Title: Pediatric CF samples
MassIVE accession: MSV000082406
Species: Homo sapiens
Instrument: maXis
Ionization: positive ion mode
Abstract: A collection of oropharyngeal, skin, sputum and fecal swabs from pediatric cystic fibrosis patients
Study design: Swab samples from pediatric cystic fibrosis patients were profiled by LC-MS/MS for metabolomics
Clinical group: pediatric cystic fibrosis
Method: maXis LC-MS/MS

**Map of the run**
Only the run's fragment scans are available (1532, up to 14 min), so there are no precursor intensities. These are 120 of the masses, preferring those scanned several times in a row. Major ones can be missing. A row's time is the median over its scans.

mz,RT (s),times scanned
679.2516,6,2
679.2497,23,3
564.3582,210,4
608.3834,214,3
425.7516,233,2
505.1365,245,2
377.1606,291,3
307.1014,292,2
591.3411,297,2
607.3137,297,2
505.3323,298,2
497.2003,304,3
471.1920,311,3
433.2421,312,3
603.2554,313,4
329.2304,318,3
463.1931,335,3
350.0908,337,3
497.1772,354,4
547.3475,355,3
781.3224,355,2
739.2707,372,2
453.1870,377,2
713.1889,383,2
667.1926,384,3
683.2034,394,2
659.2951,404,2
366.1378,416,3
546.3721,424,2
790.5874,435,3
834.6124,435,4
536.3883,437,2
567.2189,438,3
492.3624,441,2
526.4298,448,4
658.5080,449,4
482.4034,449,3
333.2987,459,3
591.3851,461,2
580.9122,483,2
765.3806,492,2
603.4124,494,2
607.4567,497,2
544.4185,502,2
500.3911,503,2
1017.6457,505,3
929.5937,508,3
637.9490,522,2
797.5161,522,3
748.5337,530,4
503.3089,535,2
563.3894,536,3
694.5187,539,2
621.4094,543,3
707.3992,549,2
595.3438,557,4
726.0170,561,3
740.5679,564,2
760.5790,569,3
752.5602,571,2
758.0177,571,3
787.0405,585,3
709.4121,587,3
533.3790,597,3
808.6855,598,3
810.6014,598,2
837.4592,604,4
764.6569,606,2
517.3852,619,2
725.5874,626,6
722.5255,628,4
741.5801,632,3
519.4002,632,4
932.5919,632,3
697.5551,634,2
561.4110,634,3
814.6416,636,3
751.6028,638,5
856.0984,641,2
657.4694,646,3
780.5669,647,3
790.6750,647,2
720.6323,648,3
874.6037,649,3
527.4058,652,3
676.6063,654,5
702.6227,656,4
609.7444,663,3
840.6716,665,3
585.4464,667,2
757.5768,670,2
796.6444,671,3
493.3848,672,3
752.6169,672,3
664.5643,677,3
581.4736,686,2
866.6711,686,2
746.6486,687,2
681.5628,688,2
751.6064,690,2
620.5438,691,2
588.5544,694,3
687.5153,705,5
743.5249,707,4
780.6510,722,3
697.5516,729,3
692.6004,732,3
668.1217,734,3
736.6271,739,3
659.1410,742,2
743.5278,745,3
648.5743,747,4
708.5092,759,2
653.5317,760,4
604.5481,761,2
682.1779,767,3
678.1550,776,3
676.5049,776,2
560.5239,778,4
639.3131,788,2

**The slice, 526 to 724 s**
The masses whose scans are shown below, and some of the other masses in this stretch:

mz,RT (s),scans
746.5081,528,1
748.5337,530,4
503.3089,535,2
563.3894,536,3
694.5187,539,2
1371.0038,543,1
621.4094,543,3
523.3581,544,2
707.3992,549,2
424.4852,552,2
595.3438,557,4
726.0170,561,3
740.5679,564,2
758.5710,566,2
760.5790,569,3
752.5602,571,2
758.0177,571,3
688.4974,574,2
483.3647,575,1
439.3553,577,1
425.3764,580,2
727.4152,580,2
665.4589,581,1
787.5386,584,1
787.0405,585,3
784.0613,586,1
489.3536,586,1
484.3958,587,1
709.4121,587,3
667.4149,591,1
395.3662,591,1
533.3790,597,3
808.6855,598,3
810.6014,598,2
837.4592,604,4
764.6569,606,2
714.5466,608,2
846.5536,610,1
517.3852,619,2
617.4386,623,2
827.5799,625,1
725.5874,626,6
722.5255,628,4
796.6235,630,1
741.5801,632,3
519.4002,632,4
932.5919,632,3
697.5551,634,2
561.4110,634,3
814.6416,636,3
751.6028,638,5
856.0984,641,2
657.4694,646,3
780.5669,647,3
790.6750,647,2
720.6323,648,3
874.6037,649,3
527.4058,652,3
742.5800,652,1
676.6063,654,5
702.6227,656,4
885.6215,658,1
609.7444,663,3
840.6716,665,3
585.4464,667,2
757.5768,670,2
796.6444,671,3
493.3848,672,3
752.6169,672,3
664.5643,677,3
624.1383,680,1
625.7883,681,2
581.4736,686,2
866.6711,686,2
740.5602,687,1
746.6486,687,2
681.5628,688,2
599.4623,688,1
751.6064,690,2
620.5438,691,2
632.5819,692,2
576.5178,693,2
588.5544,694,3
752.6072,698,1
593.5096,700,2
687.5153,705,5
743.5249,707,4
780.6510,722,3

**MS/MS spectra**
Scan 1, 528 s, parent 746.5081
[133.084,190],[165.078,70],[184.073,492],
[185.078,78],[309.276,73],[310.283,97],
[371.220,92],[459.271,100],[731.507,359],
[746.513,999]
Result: Tentative composition C43H73NO7P+. A better scan would help confirm this.

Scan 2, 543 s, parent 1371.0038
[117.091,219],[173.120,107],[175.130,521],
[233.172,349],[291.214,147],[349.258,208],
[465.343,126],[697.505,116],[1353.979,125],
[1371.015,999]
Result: Losses from the precursor: NH3 to 1353.979. Low-mass fragments fit 117.091 C6H13O2+.

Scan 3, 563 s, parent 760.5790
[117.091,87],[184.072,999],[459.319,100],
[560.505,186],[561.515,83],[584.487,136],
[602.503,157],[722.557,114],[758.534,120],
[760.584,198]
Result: Fragments are those of a phosphatidylcholine. Mass fits PC 34:1, C42H82NO8P, as [M+H]+. Only the total of carbons and double bonds is known.
Annotated peaks: 117.091 C6H13O2+; 184.072 C5H15NO4P+; 760.584 C42H83NO8P+ precursor

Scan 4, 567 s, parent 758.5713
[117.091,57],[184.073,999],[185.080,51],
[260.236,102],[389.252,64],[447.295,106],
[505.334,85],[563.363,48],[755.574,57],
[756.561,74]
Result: PC 34:2, C42H80NO8P, [M+H]+; phosphatidylcholine by its class-specific fragments.
Annotated peaks: 117.091 C6H13O2+; 184.073 C5H15NO4P+; 185.080 C9H13O4+; 260.236 C18H30N+

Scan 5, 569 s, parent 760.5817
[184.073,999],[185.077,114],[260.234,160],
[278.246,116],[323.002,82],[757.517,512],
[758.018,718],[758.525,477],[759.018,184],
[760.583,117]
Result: PC 34:1, C42H82NO8P, [M+H]+; phosphatidylcholine by its class-specific fragments. Sum composition; the individual chains are not resolved.
Annotated peaks: 184.073 C5H15NO4P+; 278.246 C18H32NO+; 760.583 C42H83NO8P+ precursor

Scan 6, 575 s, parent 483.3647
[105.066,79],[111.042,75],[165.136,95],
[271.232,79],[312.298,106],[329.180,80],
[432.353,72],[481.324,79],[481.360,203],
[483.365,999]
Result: No confident match or formula.

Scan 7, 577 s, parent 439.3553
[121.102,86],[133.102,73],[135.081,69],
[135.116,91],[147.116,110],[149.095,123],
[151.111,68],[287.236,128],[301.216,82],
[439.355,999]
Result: Ion formula C30H47O2+; adduct and structure open. (p = 0.99).
Annotated peaks: 121.102 C9H13+; 135.116 C10H15+; 147.116 C11H15+; 149.095 C10H13O+; 151.111 C10H15O+; 287.236 C20H31O+; 301.216 C20H29O2+; 439.355 C30H47O2+ precursor

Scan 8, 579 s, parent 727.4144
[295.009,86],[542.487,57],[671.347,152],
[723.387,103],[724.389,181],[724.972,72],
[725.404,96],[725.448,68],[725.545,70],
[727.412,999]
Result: Unknown.

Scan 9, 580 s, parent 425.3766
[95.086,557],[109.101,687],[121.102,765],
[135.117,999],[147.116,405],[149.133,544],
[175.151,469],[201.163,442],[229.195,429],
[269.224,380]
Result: Ion formula C30H49O+; adduct and structure open. (p = 1.00).
Annotated peaks: 95.086 C7H11+; 109.101 C8H13+; 121.102 C9H13+; 135.117 C10H15+; 147.116 C11H15+; 201.163 C15H21+; 229.195 C17H25+
Possible structures (probability): Lupenone, C=C(C)C1CCC2(C)CCC3(C)C(CCC4C5(C)CCC(=O)C(C)(C)C5CCC43C)C12 as [M+H]+, p=0.16; 13(18)-Oleanen-3-one, CC1(C)CCC2(C)CCC3(C)C(=C2C1)CCC1C2(C)CCC(=O)C(C)(C)C2CCC13C as [M+H]+, p=0.08; Protopanaxadiol, CC(C)=CCCC(C)(O)C1CCC2(C)C1C(O)CC1C3(C)CCC(O)C(C)(C)C3CCC12C as [M+H-2H2O]+, p=0.08; Cycloart-25-ene-3|A,24-diol, C=C(C)C(O)CCC(C)C1CCC2(C)C3CCC4C(C)(C)C(O)CCC45CC35CCC12C as [M+H-H2O]+, p=0.04; none of these, p=0.64

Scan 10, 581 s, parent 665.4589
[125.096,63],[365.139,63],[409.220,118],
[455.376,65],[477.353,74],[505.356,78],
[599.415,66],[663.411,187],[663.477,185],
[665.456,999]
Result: Low-mass fragments fit 125.096 C8H13O+.

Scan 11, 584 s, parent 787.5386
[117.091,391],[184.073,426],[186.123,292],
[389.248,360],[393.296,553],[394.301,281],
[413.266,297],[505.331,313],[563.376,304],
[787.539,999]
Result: Low-mass fragments fit 117.091 C6H13O2+.

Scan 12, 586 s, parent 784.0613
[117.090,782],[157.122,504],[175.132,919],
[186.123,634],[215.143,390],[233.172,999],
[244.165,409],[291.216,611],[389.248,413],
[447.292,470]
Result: Unassigned.

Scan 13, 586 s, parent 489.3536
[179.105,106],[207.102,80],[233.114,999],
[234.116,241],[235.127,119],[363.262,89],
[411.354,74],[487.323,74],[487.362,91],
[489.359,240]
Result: Ion C28H50NaO5+, likely [M+Na]+ of C28H50O5; structure open. A better scan would help confirm this. (p = 0.84).
Annotated peaks: 179.105 C11H15O2+; 207.102 C12H15O3+; 233.114 C12H18NaO3+

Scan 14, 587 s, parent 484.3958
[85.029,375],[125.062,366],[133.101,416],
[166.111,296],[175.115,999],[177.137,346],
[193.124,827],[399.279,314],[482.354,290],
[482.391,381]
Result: Tentative composition C28H54NO5+. A better scan would help confirm this.

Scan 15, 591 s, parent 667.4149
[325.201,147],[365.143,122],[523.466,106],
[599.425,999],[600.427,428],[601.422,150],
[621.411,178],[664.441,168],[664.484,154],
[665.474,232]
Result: Tentative composition C38H60NaO8+. A better scan would help confirm this.

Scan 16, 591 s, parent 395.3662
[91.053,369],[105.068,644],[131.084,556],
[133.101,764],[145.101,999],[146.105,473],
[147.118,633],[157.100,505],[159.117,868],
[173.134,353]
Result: Ion formula C29H47+; adduct and structure open. A better scan would help confirm this.

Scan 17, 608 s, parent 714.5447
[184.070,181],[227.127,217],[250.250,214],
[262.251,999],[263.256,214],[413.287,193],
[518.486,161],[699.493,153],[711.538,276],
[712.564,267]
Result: Tentative composition C40H76NO9+. A better scan would help confirm this. Much of the strong signal is not assigned to this ion.

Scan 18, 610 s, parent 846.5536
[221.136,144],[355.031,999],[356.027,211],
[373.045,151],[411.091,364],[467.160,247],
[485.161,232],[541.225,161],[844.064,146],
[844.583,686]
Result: No confident match or formula.

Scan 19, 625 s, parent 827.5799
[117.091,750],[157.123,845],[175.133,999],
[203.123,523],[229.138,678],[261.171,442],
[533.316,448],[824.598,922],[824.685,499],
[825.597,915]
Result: Low-mass fragments fit 117.091 C6H13O2+.

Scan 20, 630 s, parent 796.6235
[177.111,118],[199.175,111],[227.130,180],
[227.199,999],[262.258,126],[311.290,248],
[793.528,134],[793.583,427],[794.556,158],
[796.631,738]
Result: Not annotated.

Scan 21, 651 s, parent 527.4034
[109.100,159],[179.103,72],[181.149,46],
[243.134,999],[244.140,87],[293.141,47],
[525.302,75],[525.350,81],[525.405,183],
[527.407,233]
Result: Tentative composition C32H56NaO4+. (p = 0.54).
Annotated peaks: 109.100 C8H13+; 179.103 C9H16NaO2+; 243.134 C14H20NaO2+; 527.407 C32H56NaO4+ precursor

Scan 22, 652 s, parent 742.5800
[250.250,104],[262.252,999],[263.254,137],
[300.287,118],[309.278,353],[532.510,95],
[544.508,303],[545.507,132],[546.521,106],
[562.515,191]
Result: Ion C42H80NO9+, likely [M+H]+ of C42H79NO9; structure open. (p = 0.97).
Annotated peaks: 262.252 C18H32N+; 300.287 C18H38NO2+; 309.278 C20H37O2+; 544.508 C36H66NO2+; 545.507 C40H65+; 546.521 C36H68NO2+; 562.515 C36H68NO3+

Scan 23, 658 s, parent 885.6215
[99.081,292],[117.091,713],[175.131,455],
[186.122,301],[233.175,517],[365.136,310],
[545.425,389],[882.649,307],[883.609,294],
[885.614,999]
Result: Low-mass fragments fit 117.091 C6H13O2+, 99.081 C6H11O+.

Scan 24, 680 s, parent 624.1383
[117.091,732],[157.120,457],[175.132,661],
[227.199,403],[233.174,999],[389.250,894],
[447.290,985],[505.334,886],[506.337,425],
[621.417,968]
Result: Low-mass fragments fit 117.091 C6H13O2+.

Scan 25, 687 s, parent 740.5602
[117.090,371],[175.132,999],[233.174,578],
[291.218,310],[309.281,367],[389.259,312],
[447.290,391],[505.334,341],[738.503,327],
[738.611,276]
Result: Tentative composition C42H79NO7P+. A better scan would help confirm this.

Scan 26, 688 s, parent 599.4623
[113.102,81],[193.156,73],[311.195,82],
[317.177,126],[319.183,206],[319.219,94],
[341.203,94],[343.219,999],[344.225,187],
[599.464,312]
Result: No confident match or formula.

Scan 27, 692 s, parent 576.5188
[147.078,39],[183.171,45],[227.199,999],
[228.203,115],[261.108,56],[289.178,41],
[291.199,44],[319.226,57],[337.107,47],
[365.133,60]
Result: Ion C33H70NO6+, likely [M+NH4]+ of C33H66O6; structure open. (p = 0.91). Class: Fatty Acyls.
Annotated peaks: 227.199 C14H27O2+
Possible structures for C33H66O6 [M+NH4]+ (probability): 2-[2-[2-(2-tridecoxyethoxy)ethoxy]ethoxy]ethyl dodecanoate, CCCCCCCCCCCCCOCCOCCOCCOCCOC(=O)CCCCCCCCCCC, p=0.51; none of these, p=0.49

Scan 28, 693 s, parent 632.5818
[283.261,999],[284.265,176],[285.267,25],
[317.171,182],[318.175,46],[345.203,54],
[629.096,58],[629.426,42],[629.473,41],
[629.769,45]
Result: Ion C37H78NO6+, likely [M+NH4]+ of C37H74O6; structure open. (p = 0.97).
Annotated peaks: 283.261 C18H35O2+
Possible structures for C37H74O6 [M+NH4]+ (probability): CCCCCCCCCCCCCCCC(=O)OCCOCCOCCOCCOCCCCCCCCCCCCC, p=0.50; none of these, p=0.50

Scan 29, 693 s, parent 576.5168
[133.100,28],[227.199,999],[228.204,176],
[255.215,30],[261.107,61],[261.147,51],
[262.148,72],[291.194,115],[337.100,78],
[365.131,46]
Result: Ion C33H70NO6+, likely [M+NH4]+ of C33H66O6; structure open. (p = 0.91).
Annotated peaks: 227.199 C14H27O2+
Possible structures for C33H66O6 [M+NH4]+ (probability): 2-[2-[2-(2-tridecoxyethoxy)ethoxy]ethoxy]ethyl dodecanoate, CCCCCCCCCCCCCOCCOCCOCCOCCOC(=O)CCCCCCCCCCC, p=0.51; none of these, p=0.49

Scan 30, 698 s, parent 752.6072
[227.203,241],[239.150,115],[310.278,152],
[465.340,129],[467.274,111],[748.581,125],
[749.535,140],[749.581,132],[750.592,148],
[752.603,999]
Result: Not annotated.

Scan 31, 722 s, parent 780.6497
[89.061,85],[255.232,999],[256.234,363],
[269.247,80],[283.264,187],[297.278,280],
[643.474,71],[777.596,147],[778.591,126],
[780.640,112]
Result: No annotation.

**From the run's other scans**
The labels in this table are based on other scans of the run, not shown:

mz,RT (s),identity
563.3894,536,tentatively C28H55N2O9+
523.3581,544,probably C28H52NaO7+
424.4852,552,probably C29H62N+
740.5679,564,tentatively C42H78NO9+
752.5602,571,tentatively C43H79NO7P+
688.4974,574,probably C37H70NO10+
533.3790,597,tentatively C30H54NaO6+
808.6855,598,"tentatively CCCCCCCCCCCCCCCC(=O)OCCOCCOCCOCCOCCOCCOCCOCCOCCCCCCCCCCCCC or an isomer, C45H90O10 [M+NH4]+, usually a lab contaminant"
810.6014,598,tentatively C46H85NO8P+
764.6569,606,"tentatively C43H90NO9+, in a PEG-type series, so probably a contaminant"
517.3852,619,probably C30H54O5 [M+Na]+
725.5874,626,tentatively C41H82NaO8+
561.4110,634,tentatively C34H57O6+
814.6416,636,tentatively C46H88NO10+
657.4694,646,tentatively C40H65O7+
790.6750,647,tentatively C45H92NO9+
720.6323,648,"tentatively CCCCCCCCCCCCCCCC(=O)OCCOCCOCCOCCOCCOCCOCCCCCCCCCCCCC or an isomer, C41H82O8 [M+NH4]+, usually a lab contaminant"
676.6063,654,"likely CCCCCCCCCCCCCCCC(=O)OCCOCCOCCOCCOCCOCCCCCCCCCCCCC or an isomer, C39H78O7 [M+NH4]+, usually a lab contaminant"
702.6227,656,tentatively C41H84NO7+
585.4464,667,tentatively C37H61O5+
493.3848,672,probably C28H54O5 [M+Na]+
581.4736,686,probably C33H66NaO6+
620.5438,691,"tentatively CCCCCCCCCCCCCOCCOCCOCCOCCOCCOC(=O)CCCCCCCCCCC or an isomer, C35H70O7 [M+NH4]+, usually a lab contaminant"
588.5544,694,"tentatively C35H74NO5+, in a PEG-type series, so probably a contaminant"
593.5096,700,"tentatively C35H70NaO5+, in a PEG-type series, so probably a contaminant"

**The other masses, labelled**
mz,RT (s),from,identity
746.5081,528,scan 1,tentatively C43H73NO7P+
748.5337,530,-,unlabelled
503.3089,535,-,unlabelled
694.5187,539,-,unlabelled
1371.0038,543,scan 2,unlabelled
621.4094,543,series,"likely a PEG-type polymer or detergent, one of a series with steps of C2H4O"
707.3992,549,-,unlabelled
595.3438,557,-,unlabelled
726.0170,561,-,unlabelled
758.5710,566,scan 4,"PC 34:2, C42H80NO8P [M+H]+"
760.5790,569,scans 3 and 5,"PC 34:1, C42H82NO8P [M+H]+"
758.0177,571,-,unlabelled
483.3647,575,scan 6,unlabelled
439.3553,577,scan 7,C30H47O2+
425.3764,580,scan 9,C30H49O+
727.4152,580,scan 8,unlabelled
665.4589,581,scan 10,unlabelled
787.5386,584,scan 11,unlabelled
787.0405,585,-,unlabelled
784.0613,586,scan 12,unlabelled
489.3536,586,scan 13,probably C28H50O5 [M+Na]+
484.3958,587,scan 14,tentatively C28H54NO5+
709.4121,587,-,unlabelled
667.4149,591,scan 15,tentatively C38H60NaO8+
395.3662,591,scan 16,probably C29H47+
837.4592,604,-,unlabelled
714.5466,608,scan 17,tentatively C40H76NO9+ (the spectrum may be mixed)
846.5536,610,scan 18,unlabelled
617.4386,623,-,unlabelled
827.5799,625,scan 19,unlabelled
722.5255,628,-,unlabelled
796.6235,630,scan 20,unlabelled
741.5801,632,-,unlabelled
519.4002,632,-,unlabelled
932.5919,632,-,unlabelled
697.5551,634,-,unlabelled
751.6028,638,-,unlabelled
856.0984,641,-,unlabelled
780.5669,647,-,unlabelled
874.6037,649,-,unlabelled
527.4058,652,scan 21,tentatively C32H56NaO4+
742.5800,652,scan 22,probably C42H79NO9 [M+H]+
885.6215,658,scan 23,unlabelled
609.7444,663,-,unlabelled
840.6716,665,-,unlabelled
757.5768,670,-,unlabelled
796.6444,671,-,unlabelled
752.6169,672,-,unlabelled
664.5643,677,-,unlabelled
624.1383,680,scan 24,unlabelled
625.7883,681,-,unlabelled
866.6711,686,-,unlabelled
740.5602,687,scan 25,tentatively C42H79NO7P+
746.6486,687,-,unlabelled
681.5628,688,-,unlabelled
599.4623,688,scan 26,unlabelled
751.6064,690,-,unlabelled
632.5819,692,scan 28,"probably C37H74O6 [M+NH4]+, in a PEG-type series, so probably a contaminant"
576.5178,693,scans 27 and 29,probably C33H66O6 [M+NH4]+
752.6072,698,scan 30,unlabelled
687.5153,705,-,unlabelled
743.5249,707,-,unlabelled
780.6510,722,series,"likely a PEG-type polymer or detergent, one of a series with steps of C2H4O"